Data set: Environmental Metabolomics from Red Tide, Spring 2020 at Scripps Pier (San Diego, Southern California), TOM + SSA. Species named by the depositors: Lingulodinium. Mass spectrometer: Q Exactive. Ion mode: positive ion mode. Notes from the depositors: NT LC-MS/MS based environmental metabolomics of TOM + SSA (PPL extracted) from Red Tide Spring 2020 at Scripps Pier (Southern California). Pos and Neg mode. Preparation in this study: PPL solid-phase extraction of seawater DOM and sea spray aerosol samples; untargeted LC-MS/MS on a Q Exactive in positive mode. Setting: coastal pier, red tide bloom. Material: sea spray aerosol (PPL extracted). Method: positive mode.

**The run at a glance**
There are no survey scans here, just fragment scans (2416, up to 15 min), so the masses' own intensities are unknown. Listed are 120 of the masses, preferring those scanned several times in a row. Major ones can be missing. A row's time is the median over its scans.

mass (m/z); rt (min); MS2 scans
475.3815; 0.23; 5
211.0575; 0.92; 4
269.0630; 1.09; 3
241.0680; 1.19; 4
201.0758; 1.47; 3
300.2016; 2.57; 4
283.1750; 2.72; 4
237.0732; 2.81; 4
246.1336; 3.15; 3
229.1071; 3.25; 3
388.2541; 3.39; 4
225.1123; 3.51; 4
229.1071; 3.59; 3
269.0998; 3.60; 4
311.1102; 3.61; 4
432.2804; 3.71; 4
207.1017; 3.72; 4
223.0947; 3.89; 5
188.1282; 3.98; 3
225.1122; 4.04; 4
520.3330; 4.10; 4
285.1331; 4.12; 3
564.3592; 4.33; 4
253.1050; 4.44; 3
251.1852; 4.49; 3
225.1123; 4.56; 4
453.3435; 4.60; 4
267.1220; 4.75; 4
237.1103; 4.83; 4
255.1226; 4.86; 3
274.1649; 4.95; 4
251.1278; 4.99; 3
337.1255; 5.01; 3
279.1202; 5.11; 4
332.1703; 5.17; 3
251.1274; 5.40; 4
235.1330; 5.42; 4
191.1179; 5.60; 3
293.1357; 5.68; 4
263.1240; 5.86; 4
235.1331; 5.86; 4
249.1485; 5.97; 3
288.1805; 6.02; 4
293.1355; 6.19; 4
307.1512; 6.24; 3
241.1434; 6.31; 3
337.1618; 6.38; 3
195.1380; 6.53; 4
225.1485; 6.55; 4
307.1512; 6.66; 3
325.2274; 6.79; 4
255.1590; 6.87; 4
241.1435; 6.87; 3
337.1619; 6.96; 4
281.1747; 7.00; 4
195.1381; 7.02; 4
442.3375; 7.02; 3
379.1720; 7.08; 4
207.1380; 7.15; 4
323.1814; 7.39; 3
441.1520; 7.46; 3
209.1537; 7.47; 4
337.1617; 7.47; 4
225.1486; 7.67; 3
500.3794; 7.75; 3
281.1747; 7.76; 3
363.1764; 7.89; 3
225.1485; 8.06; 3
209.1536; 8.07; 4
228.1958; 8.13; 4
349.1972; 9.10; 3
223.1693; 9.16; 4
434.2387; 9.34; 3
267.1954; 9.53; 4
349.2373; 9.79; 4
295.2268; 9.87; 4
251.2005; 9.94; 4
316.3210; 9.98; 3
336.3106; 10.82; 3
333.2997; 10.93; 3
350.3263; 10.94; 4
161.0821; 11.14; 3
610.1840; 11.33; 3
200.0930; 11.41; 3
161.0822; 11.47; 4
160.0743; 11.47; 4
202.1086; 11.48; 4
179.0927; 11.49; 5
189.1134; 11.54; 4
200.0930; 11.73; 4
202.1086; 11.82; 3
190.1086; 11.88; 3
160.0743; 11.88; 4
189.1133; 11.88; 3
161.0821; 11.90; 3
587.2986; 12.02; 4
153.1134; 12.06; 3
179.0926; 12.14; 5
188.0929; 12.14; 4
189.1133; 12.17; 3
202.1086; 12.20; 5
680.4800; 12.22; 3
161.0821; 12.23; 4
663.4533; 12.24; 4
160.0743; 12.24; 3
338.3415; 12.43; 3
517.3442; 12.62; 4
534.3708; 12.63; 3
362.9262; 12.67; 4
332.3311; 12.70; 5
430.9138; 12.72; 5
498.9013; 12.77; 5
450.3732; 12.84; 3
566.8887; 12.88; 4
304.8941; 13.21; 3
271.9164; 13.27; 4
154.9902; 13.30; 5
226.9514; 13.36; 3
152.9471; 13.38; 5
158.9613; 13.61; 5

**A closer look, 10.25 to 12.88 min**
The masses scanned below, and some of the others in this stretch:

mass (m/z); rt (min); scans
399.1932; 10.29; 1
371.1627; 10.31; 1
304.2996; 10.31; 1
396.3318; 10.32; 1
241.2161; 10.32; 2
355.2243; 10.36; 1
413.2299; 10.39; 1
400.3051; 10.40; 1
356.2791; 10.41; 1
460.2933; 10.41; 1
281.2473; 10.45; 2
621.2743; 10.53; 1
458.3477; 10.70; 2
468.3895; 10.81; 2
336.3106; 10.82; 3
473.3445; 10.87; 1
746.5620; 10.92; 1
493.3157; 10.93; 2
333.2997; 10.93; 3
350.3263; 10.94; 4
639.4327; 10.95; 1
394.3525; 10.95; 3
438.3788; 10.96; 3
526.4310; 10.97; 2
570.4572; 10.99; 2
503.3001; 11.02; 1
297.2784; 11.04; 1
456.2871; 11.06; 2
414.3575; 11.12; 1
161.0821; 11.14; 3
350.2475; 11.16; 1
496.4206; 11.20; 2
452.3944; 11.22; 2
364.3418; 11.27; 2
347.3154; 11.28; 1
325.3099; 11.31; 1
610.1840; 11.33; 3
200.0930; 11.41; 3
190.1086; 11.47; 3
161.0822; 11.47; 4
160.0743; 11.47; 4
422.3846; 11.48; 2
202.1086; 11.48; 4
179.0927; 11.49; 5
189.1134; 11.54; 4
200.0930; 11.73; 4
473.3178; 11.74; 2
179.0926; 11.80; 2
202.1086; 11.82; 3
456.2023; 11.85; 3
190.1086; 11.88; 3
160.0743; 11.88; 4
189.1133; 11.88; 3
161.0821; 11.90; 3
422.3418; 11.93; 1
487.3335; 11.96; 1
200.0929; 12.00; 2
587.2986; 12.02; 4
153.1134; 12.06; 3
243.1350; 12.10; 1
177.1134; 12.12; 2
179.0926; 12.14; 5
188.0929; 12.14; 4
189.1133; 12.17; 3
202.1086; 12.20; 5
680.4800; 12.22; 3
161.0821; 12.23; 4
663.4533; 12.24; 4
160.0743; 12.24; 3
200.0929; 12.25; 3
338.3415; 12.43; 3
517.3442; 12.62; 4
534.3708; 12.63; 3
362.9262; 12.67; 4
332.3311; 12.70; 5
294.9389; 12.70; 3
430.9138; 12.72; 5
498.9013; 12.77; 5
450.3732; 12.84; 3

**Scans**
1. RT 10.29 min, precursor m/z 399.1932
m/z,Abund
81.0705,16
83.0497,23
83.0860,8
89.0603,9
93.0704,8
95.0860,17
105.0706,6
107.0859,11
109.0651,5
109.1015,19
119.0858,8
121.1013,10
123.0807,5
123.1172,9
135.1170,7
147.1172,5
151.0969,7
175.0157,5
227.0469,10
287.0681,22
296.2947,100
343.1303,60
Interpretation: Fragments with one fitting formula: 151.0969 C6H15O4+, 147.1172 C11H15+, 135.1170 C10H15+, 123.1172 C9H15+, 119.0858 C9H11+, 109.1015 C8H13+, 109.0651 C7H9O+, 107.0859 C8H11+, 105.0706 C8H9+, 95.0860 C7H11+, 93.0704 C7H9+, 89.0603 C4H9O2+, 83.0860 C6H11+, 83.0497 C5H7O+, 81.0705 C6H9+.

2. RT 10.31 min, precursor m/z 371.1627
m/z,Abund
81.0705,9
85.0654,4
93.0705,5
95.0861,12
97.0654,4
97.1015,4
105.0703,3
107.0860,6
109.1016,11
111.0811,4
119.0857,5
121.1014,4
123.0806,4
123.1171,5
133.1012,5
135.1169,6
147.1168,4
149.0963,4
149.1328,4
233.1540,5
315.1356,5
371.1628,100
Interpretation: Fragments with one fitting formula: 149.1328 C11H17+, 149.0963 C10H13O+, 147.1168 C11H15+, 135.1169 C10H15+, 133.1012 C10H13+, 123.1171 C9H15+, 119.0857 C9H11+, 111.0811 C7H11O+, 109.1016 C8H13+, 107.0860 C8H11+, 105.0703 C8H9+, 97.1015 C7H13+, 97.0654 C6H9O+, 95.0861 C7H11+, 93.0705 C7H9+, 85.0654 C5H9O+, 81.0705 C6H9+. Candidate ion formulas, none certain: C25H23O3+ 0.12. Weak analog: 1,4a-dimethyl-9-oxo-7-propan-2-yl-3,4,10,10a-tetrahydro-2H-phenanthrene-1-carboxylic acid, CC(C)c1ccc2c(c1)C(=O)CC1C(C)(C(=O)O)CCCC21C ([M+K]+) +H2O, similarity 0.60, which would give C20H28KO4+.

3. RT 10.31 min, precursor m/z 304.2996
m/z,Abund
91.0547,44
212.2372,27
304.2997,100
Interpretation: [M]+ of C21H38N: Benzododecinium, CCCCCCCCCCCC[N+](C)(C)Cc1ccccc1, or an isomer much like it. Likely class: Benzene and substituted derivatives.
Peak assignments: 304.2997 precursor | 212.2372 C14H30N+ | 91.0547 C7H7+

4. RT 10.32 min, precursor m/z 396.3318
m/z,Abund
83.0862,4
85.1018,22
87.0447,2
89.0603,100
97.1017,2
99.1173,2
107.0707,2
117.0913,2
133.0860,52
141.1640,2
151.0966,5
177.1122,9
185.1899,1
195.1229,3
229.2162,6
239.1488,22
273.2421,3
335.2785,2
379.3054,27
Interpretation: Tentatively 2-[2-[2-[2-(2-decoxyethoxy)ethoxy]ethoxy]ethoxy]ethanol, CCCCCCCCCCOCCOCCOCCOCCOCCO or a related isomer (C20H42O6, [M+NH4]+). Likely class: Organooxygen compounds.
Peak assignments: 379.3054 C20H43O6+ | 239.1488 C10H23O6+ | 177.1122 C8H17O4+ | 151.0966 C6H15O4+ | 133.0860 C6H13O3+ | 89.0603 C4H9O2+ | 85.1018 C6H13+

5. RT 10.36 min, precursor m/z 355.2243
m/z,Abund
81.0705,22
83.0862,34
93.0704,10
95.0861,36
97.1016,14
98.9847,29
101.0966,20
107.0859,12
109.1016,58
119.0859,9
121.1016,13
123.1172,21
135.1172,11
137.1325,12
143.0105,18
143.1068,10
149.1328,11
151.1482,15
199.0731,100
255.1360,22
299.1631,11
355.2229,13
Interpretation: C16H36O6P+; most likely C16H35O6P as [M+H]+. No structure assigned.
Possible structures for C16H35O6P [M+H]+ (probability): CCCCOCCOP(=O)(OCCCC)OCCOCCCC (in silico) 0.21 | not listed 0.79
Peak assignments: 355.2229 precursor | 299.1631 C12H28O6P+ | 255.1360 C10H24O5P+ | 199.0731 C6H16O5P+ | 151.1482 C11H19+ | 149.1328 C11H17+ | 143.1068 C8H15O2+ | 143.0105 C2H8O5P+ | 137.1325 C10H17+ | 135.1172 C10H15+ | 123.1172 C9H15+ | 119.0859 C9H11+ | 109.1016 C8H13+ | 107.0859 C8H11+ | 101.0966 C6H13O+ | 98.9847 H4O4P+ | 97.1016 C7H13+ | 95.0861 C7H11+ | 93.0704 C7H9+ | 83.0862 C6H11+ | 81.0705 C6H9+

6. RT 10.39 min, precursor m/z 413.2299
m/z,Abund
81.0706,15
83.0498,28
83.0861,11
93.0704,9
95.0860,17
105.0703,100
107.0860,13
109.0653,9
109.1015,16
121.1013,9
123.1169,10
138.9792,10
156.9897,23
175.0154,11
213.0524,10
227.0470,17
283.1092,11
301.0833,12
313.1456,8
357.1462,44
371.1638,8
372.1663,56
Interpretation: C18H38O8P+; most likely C18H37O8P as [M+H]+. No structure assigned. This scan alone may not settle the call.
Possible structures for C18H37O8P [M+H]+ (probability): CCCCOCCOP(=O)(OCCOCCCC)OCC(=O)OCCCC (in silico) 0.14 | not listed 0.86
Peak assignments: 227.0470 C10H12O4P+ | 213.0524 C6H14O6P+ | 175.0154 C6H8O4P+ | 156.9897 C2H6O6P+ | 138.9792 C2H4O5P+ | 123.1169 C9H15+ | 109.1015 C8H13+ | 109.0653 C7H9O+ | 107.0860 C8H11+ | 105.0703 C8H9+ | 95.0860 C7H11+ | 93.0704 C7H9+ | 83.0861 C6H11+ | 83.0498 C5H7O+ | 81.0706 C6H9+

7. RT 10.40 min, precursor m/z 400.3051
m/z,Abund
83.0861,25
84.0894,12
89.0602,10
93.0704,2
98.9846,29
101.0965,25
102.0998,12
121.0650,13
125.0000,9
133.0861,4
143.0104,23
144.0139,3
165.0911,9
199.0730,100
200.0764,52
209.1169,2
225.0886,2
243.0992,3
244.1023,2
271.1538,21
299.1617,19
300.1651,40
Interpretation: C22H42NO5+; most likely C22H38O5 as [M+NH4]+. No structure assigned. Much of the strong signal is not assigned to this ion.

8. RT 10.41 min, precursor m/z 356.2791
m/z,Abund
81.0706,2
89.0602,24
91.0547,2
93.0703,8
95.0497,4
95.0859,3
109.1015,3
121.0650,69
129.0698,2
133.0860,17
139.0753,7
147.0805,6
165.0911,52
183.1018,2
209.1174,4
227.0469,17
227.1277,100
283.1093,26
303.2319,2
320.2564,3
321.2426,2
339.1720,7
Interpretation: Tentatively CC(C)(C)CC(C)(C)c1ccc(OCCOCCOCCO)cc1 (C20H34O4, [M+NH4]+).
Possible structures for C20H34O4 [M+NH4]+ (probability): CC(C)(C)CC(C)(C)c1ccc(OCCOCCOCCO)cc1 0.61 | CCCCCC(C)(C)c1ccc(OCCOCCOCCO)cc1 0.06 | not listed 0.33
Peak assignments: 227.1277 C12H19O4+ | 165.0911 C10H13O2+ | 147.0805 C10H11O+ | 139.0753 C8H11O2+ | 121.0650 C8H9O+ | 95.0497 C6H7O+ | 93.0703 C7H9+

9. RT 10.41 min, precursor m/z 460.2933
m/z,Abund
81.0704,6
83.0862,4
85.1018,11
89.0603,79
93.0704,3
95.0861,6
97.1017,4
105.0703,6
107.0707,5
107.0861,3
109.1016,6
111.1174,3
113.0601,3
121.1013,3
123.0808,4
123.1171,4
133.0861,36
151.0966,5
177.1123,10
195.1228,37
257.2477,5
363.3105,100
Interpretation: [M+NH4]+ of C20H42O8S; probably CCCCCCCCCCCCOCCOCCOCCOCCOS(=O)(=O)O or a near isomer. Likely class: Organic sulfuric acids and derivatives.
Peak assignments: 363.3105 C20H43O5+ | 257.2477 C16H33O2+ | 195.1228 C8H19O5+ | 177.1123 C8H17O4+ | 151.0966 C6H15O4+ | 133.0861 C6H13O3+ | 109.1016 C8H13+ | 107.0707 C4H11O3+ | 105.0703 C8H9+ | 97.1017 C7H13+ | 95.0861 C7H11+ | 89.0603 C4H9O2+ | 85.1018 C6H13+ | 81.0704 C6H9+

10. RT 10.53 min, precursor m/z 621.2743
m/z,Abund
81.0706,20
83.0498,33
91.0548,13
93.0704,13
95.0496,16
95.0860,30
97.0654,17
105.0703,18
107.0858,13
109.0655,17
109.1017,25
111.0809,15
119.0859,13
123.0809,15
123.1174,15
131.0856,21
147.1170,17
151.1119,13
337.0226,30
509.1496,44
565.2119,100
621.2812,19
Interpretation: Precursor loses C4H8 to 565.2119. Fragments with one fitting formula: 151.1119 C10H15O+, 147.1170 C11H15+, 131.0856 C10H11+, 123.1174 C9H15+, 119.0859 C9H11+, 111.0809 C7H11O+, 109.1017 C8H13+, 109.0655 C7H9O+, 107.0858 C8H11+, 105.0703 C8H9+, 97.0654 C6H9O+, 95.0860 C7H11+, 95.0496 C6H7O+, 93.0704 C7H9+, 91.0548 C7H7+, 83.0498 C5H7O+, 81.0706 C6H9+.

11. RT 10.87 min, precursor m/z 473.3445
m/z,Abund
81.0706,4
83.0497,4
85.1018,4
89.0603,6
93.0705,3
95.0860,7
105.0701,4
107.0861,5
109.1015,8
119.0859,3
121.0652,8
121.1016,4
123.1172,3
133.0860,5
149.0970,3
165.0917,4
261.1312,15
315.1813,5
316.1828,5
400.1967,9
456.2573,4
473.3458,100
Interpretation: C24H50NaO7+; most likely C24H50O7 as [M+Na]+. No structure assigned. Likely class: Organooxygen compounds. This ion alone may not settle the call.
Peak assignments: 473.3458 precursor | 261.1312 C10H22NaO6+ | 165.0917 C10H13O2+ | 149.0970 C10H13O+ | 123.1172 C9H15+ | 121.0652 C8H9O+ | 119.0859 C9H11+ | 109.1015 C8H13+ | 107.0861 C8H11+ | 105.0701 C8H9+ | 95.0860 C7H11+ | 93.0705 C7H9+ | 85.1018 C6H13+ | 83.0497 C5H7O+ | 81.0706 C6H9+

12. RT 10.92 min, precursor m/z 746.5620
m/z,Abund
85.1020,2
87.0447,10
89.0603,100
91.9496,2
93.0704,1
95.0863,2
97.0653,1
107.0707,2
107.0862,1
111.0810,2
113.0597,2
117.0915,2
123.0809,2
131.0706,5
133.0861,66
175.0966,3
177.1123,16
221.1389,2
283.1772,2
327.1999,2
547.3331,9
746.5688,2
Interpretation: Tentative composition C37H80NO13+. Likely class: Organooxygen compounds.
Possible structures for C37H76O13 [M+NH4]+ (probability): CCCCCCCCCCCCCOCCOCCOCCOCCOCCOCCOCCOCCOCCOCCOCCOCCO 0.16 | CCCCCCCCCCCC(C)OCCOCCOCCOCCOCCOCCOCCOCCOCCOCCOCCOCCO (in silico) 0.06 | not listed 0.78
Peak assignments: 746.5688 precursor | 547.3331 C24H51O13+ | 177.1123 C8H17O4+ | 133.0861 C6H13O3+ | 131.0706 C6H11O3+ | 89.0603 C4H9O2+ | 87.0447 C4H7O2+

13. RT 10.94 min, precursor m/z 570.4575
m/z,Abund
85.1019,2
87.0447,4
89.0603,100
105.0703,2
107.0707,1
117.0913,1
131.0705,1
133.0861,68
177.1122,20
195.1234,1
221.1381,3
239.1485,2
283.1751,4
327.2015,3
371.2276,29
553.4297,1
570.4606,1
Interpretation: C29H64NO9+; most likely C29H60O9 as [M+NH4]+. No structure assigned. Likely class: Organooxygen compounds.
Possible structures for C29H60O9 [M+NH4]+ (probability): CCCCCCCCCCCC(C)OCCOCCOCCOCCOCCOCCOCCOCCO 0.26 | CCCCCCCCCCCCCOCCOCCOCCOCCOCCOCCOCCOCCO 0.14 | CCCCCCCCCCC(CC)OCCOCCOCCOCCOCCOCCOCCOCCO (in silico) 0.04 | CCCCCCC(CCCCCC)OCCOCCOCCOCCOCCOCCOCCOCCO (in silico) 0.03 | not listed 0.53
Peak assignments: 570.4606 precursor | 371.2276 C16H35O9+ | 177.1122 C8H17O4+ | 133.0861 C6H13O3+ | 89.0603 C4H9O2+ | 87.0447 C4H7O2+

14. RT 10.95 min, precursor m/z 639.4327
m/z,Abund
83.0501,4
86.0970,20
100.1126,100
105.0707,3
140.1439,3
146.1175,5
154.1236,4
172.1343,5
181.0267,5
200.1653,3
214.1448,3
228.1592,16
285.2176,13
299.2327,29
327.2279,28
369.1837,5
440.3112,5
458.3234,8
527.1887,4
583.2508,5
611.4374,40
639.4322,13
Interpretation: C33H59N4O8+; most likely C33H58N4O8 as [M+H]+. No structure assigned. Likely class: Peptidomimetics.
Peak assignments: 639.4322 precursor | 611.4374 C32H59N4O7+ | 458.3234 C23H44N3O6+ | 327.2279 C17H31N2O4+ | 299.2327 C16H31N2O3+ | 285.2176 C15H29N2O3+ | 228.1592 C12H22NO3+ | 172.1343 C9H18NO2+ | 146.1175 C7H16NO2+ | 100.1126 C6H14N+ | 86.0970 C5H12N+

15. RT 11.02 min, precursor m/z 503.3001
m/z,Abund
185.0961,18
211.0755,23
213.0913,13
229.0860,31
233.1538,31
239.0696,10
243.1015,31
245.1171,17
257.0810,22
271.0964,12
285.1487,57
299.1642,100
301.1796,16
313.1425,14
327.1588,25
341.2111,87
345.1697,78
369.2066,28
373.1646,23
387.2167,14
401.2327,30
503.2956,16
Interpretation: The ion is C29H43O7+.
Peak assignments: 503.2956 precursor | 401.2327 C24H33O5+ | 387.2167 C23H31O5+ | 373.1646 C21H25O6+ | 369.2066 C23H29O4+ | 345.1697 C20H25O5+ | 341.2111 C22H29O3+ | 327.1588 C20H23O4+ | 301.1796 C19H25O3+ | 299.1642 C19H23O3+ | 285.1487 C18H21O3+ | 271.0964 C16H15O4+ | 257.0810 C15H13O4+ | 245.1171 C15H17O3+ | 243.1015 C15H15O3+ | 233.1538 C15H21O2+ | 229.0860 C14H13O3+ | 213.0913 C14H13O2+ | 211.0755 C14H11O2+ | 185.0961 C13H13O+

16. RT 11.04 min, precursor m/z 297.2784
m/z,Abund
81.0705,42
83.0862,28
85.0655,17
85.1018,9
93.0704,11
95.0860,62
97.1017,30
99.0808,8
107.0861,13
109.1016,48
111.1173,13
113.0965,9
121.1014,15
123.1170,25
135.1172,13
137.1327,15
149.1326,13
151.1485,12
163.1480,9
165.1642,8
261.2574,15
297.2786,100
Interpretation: C19H37O2+; most likely C19H36O2 as [M+H]+. No structure assigned.
Peak assignments: 297.2786 precursor | 261.2574 C19H33+ | 165.1642 C12H21+ | 163.1480 C12H19+ | 151.1485 C11H19+ | 149.1326 C11H17+ | 137.1327 C10H17+ | 135.1172 C10H15+ | 123.1170 C9H15+ | 113.0965 C7H13O+ | 111.1173 C8H15+ | 109.1016 C8H13+ | 107.0861 C8H11+ | 99.0808 C6H11O+ | 97.1017 C7H13+ | 95.0860 C7H11+ | 93.0704 C7H9+ | 85.1018 C6H13+ | 85.0655 C5H9O+ | 83.0862 C6H11+ | 81.0705 C6H9+

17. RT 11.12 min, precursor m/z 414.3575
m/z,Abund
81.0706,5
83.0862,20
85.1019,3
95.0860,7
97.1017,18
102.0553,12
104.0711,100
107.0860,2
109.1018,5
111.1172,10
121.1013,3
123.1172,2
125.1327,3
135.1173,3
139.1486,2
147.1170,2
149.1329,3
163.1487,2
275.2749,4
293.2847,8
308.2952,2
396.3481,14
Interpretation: The ion is C24H48NO4+. Likely class: Carboxylic acids and derivatives.
Peak assignments: 396.3481 C24H46NO3+ | 293.2847 C20H37O+ | 111.1172 C8H15+ | 109.1018 C8H13+ | 104.0711 C4H10NO2+ | 102.0553 C4H8NO2+ | 97.1017 C7H13+ | 95.0860 C7H11+ | 83.0862 C6H11+ | 81.0706 C6H9+

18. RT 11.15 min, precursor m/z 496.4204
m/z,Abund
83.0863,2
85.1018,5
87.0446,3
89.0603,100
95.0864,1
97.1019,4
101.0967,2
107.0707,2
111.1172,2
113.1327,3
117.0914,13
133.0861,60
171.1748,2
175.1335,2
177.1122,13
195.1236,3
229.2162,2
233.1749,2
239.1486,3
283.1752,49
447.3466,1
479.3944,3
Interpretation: C26H58NO7+; most likely C26H54O7 as [M+NH4]+. No structure assigned. Likely class: Organooxygen compounds.
Peak assignments: 283.1752 C12H27O7+ | 117.0914 C6H13O2+ | 97.1019 C7H13+ | 85.1018 C6H13+

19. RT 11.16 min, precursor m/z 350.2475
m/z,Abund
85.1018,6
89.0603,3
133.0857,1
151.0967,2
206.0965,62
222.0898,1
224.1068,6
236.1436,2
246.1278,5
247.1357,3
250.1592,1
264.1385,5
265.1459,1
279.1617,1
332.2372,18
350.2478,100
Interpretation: The ion is C24H32NO+.
Peak assignments: 350.2478 precursor | 332.2372 C24H30N+ | 264.1385 C18H18NO+ | 224.1068 C15H14NO+ | 206.0965 C15H12N+ | 85.1018 C6H13+

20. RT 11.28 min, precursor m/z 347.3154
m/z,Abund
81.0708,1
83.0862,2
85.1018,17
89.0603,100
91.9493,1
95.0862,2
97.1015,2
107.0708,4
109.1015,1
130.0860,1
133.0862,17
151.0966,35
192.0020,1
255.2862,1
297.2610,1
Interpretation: The ion is C20H43O4+. Likely class: Organooxygen compounds.
Peak assignments: 151.0966 C6H15O4+ | 107.0708 C4H11O3+ | 85.1018 C6H13+

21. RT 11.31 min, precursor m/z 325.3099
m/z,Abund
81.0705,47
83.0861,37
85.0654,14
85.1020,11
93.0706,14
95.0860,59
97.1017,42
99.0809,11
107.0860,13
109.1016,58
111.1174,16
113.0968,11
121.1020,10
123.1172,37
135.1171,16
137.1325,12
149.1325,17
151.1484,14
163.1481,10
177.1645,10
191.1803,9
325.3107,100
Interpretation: C21H41O2+; most likely C21H40O2 as [M+H]+. No structure assigned.
Peak assignments: 325.3107 precursor | 177.1645 C13H21+ | 163.1481 C12H19+ | 151.1484 C11H19+ | 149.1325 C11H17+ | 137.1325 C10H17+ | 135.1171 C10H15+ | 123.1172 C9H15+ | 113.0968 C7H13O+ | 111.1174 C8H15+ | 109.1016 C8H13+ | 107.0860 C8H11+ | 99.0809 C6H11O+ | 97.1017 C7H13+ | 95.0860 C7H11+ | 93.0706 C7H9+ | 85.1020 C6H13+ | 85.0654 C5H9O+ | 83.0861 C6H11+ | 81.0705 C6H9+

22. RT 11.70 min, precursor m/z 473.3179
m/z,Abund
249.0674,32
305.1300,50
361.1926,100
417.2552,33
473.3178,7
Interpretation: C29H46O3P+; most likely C29H45O3P as [M+H]+. No structure assigned. Likely class: Benzene and substituted derivatives.
Possible structures for C29H45O3P [M+H]+ (probability): CC(C)(C)c1ccc(OP(C)(=O)Oc2ccc(C(C)(C)C)cc2C(C)(C)C)c(C(C)(C)C)c1 0.25 | bis(2,4-ditert-butylphenyl) methyl phosphite, COP(Oc1ccc(C(C)(C)C)cc1C(C)(C)C)Oc1ccc(C(C)(C)C)cc1C(C)(C)C 0.14 | Cc1cc(C(C)(C)C)c(OP(O)Oc2ccc(C(C)(C)C)cc2C(C)(C)C)c(C(C)(C)C)c1 0.11 | not listed 0.50
Peak assignments: 473.3178 precursor | 417.2552 C25H38O3P+ | 361.1926 C21H30O3P+ | 305.1300 C17H22O3P+ | 249.0674 C13H14O3P+

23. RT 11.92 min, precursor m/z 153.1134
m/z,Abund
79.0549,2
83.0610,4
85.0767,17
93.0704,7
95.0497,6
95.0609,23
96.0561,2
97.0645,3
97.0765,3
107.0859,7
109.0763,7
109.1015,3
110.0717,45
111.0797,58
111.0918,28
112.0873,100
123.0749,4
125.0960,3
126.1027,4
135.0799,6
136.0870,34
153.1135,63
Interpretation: The ion is C7H13N4+.
Peak assignments: 153.1135 precursor | 136.0870 C7H10N3+ | 112.0873 C5H10N3+ | 111.0918 C6H11N2+ | 110.0717 C5H8N3+ | 109.0763 C6H9N2+ | 95.0609 C5H7N2+ | 85.0767 C4H9N2+ | 83.0610 C4H7N2+

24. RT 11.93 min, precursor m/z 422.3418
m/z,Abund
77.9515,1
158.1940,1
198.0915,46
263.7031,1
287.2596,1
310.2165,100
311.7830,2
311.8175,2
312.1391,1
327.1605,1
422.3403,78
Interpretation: C29H44NO+; most likely C29H43NO as [M+H]+. No structure assigned.
Peak assignments: 422.3403 precursor | 310.2165 C21H28NO+ | 198.0915 C13H12NO+

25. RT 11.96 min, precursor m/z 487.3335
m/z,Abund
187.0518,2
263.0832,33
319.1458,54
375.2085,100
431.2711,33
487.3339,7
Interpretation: C30H48O3P+; most likely C30H47O3P as [M+H]+. No structure assigned. Likely class: Benzene and substituted derivatives.
Possible structures for C30H47O3P [M+H]+ (probability): CCP(=O)(Oc1ccc(C(C)(C)C)cc1C(C)(C)C)Oc1ccc(C(C)(C)C)cc1C(C)(C)C (in silico) 0.08 | bis(2,4-ditert-butyl-6-methylphenyl) hydrogen phosphite, Cc1cc(C(C)(C)C)cc(C(C)(C)C)c1OP(O)Oc1c(C)cc(C(C)(C)C)cc1C(C)(C)C 0.06 | bis(2,4-ditert-butylphenyl) ethyl phosphite, CCOP(Oc1ccc(C(C)(C)C)cc1C(C)(C)C)Oc1ccc(C(C)(C)C)cc1C(C)(C)C 0.04 | bis(2,6-ditert-butyl-4-methylphenyl) hydrogen phosphite, Cc1cc(C(C)(C)C)c(OP(O)Oc2c(C(C)(C)C)cc(C)cc2C(C)(C)C)c(C(C)(C)C)c1 0.04 | not listed 0.78
Peak assignments: 487.3339 precursor | 431.2711 C26H40O3P+ | 375.2085 C22H32O3P+ | 319.1458 C18H24O3P+ | 263.0832 C14H16O3P+

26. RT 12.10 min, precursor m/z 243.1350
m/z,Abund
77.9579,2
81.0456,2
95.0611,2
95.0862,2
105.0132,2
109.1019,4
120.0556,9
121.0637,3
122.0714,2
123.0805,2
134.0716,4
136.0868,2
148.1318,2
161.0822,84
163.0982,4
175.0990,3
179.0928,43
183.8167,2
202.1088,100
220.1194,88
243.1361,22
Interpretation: The ion is C12H15N6+. This ion alone may not settle the call.
Peak assignments: 243.1361 precursor | 202.1088 C10H12N5+ | 163.0982 C8H11N4+ | 161.0822 C8H9N4+ | 134.0716 C7H8N3+ | 120.0556 C6H6N3+

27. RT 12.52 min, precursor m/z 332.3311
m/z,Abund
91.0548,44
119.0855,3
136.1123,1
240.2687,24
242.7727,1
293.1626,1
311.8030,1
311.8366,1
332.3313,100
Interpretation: The ion is C23H42N+. Likely class: Benzene and substituted derivatives.
Peak assignments: 332.3313 precursor | 240.2687 C16H34N+ | 119.0855 C9H11+ | 91.0548 C7H7+

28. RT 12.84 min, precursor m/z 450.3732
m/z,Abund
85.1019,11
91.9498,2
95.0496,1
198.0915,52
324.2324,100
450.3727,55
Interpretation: Tentative composition C31H48NO+.
Possible structures for C31H47NO [M+H]+ (probability): 1-(4-nonoxyphenyl)-N-(4-nonylphenyl)methanimine, CCCCCCCCCOc1ccc(C=Nc2ccc(CCCCCCCCC)cc2)cc1 0.04 | CC(C)CC(C)CC(C)c1ccc2c(c1)COc1cc(C(C)CC(C)CC(C)C)ccc1N2 0.03 | CCCCCCC(C)(C)c1ccc(N(C=O)c2ccc(C(C)(C)CCCCCC)cc2)cc1 (in silico) 0.03 | not listed 0.90
Peak assignments: 450.3727 precursor | 324.2324 C22H30NO+ | 198.0915 C13H12NO+ | 85.1019 C6H13+

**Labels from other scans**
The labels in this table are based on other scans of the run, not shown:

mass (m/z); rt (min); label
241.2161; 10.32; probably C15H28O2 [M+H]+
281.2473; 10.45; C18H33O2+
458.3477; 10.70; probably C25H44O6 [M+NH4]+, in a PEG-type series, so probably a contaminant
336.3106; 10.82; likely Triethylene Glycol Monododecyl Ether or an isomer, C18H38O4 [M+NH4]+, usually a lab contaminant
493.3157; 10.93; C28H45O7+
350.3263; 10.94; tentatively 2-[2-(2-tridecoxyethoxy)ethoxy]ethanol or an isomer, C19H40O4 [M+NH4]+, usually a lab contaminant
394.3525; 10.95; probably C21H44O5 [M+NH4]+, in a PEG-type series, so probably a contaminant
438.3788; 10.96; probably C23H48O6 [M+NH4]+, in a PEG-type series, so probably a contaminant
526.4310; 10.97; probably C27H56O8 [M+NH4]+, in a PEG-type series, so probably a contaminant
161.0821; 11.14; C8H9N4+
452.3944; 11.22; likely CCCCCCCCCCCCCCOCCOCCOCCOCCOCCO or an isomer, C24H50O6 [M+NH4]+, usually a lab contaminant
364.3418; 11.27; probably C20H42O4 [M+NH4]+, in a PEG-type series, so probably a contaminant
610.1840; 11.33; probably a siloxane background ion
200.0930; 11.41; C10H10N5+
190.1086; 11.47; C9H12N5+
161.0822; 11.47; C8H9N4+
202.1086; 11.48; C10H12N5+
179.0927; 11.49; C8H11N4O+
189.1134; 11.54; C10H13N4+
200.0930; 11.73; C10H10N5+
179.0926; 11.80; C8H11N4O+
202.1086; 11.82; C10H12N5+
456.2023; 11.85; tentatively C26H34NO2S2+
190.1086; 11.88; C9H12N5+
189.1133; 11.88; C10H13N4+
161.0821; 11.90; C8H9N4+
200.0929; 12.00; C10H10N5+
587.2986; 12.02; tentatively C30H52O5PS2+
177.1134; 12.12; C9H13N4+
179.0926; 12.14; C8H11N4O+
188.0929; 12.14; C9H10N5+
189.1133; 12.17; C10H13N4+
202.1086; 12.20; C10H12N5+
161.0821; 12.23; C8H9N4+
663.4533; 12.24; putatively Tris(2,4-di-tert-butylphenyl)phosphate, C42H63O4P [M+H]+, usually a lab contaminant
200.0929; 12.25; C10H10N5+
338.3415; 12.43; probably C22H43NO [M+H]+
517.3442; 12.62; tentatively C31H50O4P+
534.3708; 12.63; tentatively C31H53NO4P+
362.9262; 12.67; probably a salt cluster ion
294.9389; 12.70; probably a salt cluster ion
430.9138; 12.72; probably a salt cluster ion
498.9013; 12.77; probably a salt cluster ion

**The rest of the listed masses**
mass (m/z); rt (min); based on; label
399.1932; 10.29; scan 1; unknown
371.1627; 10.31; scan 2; unknown
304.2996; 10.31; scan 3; Benzododecinium or an isomer, C21H38N [M]+, usually a lab contaminant
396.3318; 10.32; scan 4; tentatively 2-[2-[2-[2-(2-decoxyethoxy)ethoxy]ethoxy]ethoxy]ethanol or an isomer, C20H42O6 [M+NH4]+, usually a lab contaminant
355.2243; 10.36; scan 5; probably C16H35O6P [M+H]+
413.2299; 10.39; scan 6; probably C18H37O8P [M+H]+
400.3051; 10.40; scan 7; probably C22H38O5 [M+NH4]+ (the spectrum may be mixed)
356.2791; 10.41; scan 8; tentatively CC(C)(C)CC(C)(C)c1ccc(OCCOCCOCCO)cc1, C20H34O4 [M+NH4]+, usually a lab contaminant
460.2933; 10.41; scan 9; likely CCCCCCCCCCCCOCCOCCOCCOCCOS(=O)(=O)O or an isomer, C20H42O8S [M+NH4]+, usually a lab contaminant
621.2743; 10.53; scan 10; unknown
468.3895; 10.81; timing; probably [M+NH4]+ of the molecule that gives 473.3445 (C24H50O7)
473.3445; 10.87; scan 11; probably C24H50O7 [M+Na]+
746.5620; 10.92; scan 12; tentatively C37H80NO13+
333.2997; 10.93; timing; probably [M+H]+ of the molecule that gives 350.3263 (tentatively 2-[2-(2-tridecoxyethoxy)ethoxy]ethanol or an isomer), usually a lab contaminant
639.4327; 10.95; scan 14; probably C33H58N4O8 [M+H]+
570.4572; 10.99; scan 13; probably C29H60O9 [M+NH4]+, in a PEG-type series, so probably a contaminant
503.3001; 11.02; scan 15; C29H43O7+
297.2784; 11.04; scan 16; probably C19H36O2 [M+H]+
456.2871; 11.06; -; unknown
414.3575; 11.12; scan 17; C24H48NO4+
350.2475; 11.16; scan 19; C24H32NO+
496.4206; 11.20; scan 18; probably C26H54O7 [M+NH4]+, in a PEG-type series, so probably a contaminant
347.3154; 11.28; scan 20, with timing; probably [M+H]+ of the molecule that gives 364.3418 (C20H42O4), in a PEG-type series, so probably a contaminant
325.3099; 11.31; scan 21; probably C21H40O2 [M+H]+
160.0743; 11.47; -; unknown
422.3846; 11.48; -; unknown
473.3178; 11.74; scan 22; probably C29H45O3P [M+H]+
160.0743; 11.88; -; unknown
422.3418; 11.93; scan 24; probably C29H43NO [M+H]+
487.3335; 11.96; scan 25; probably C30H47O3P [M+H]+
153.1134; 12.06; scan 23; C7H13N4+
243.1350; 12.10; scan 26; probably C12H15N6+
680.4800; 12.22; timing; probably [M+NH4]+ of the molecule that gives 663.4533 (putatively Tris(2,4-di-tert-butylphenyl)phosphate), usually a lab contaminant
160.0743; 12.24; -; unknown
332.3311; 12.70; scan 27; C23H42N+
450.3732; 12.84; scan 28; tentatively C31H48NO+

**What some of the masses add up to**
- At 10.87 min, 2 masses probably come from one molecule, C24H50O7: 473.3445 [M+Na]+ and 468.3895 [M+NH4]+.
- At 10.94 min, 2 masses probably come from one molecule, tentatively 2-[2-(2-tridecoxyethoxy)ethoxy]ethanol or an isomer (C19H40O4), usually a lab contaminant: 350.3263 [M+NH4]+ and 333.2997 [M+H]+.
- At 11.27 min, 2 masses probably come from one molecule, C20H42O4, in a PEG-type series, so probably a contaminant: 364.3418 [M+NH4]+ and 347.3154 [M+H]+.
- At 12.24 min, 2 masses probably come from one molecule, putatively Tris(2,4-di-tert-butylphenyl)phosphate (C42H63O4P), usually a lab contaminant: 663.4533 [M+H]+ and 680.4800 [M+NH4]+.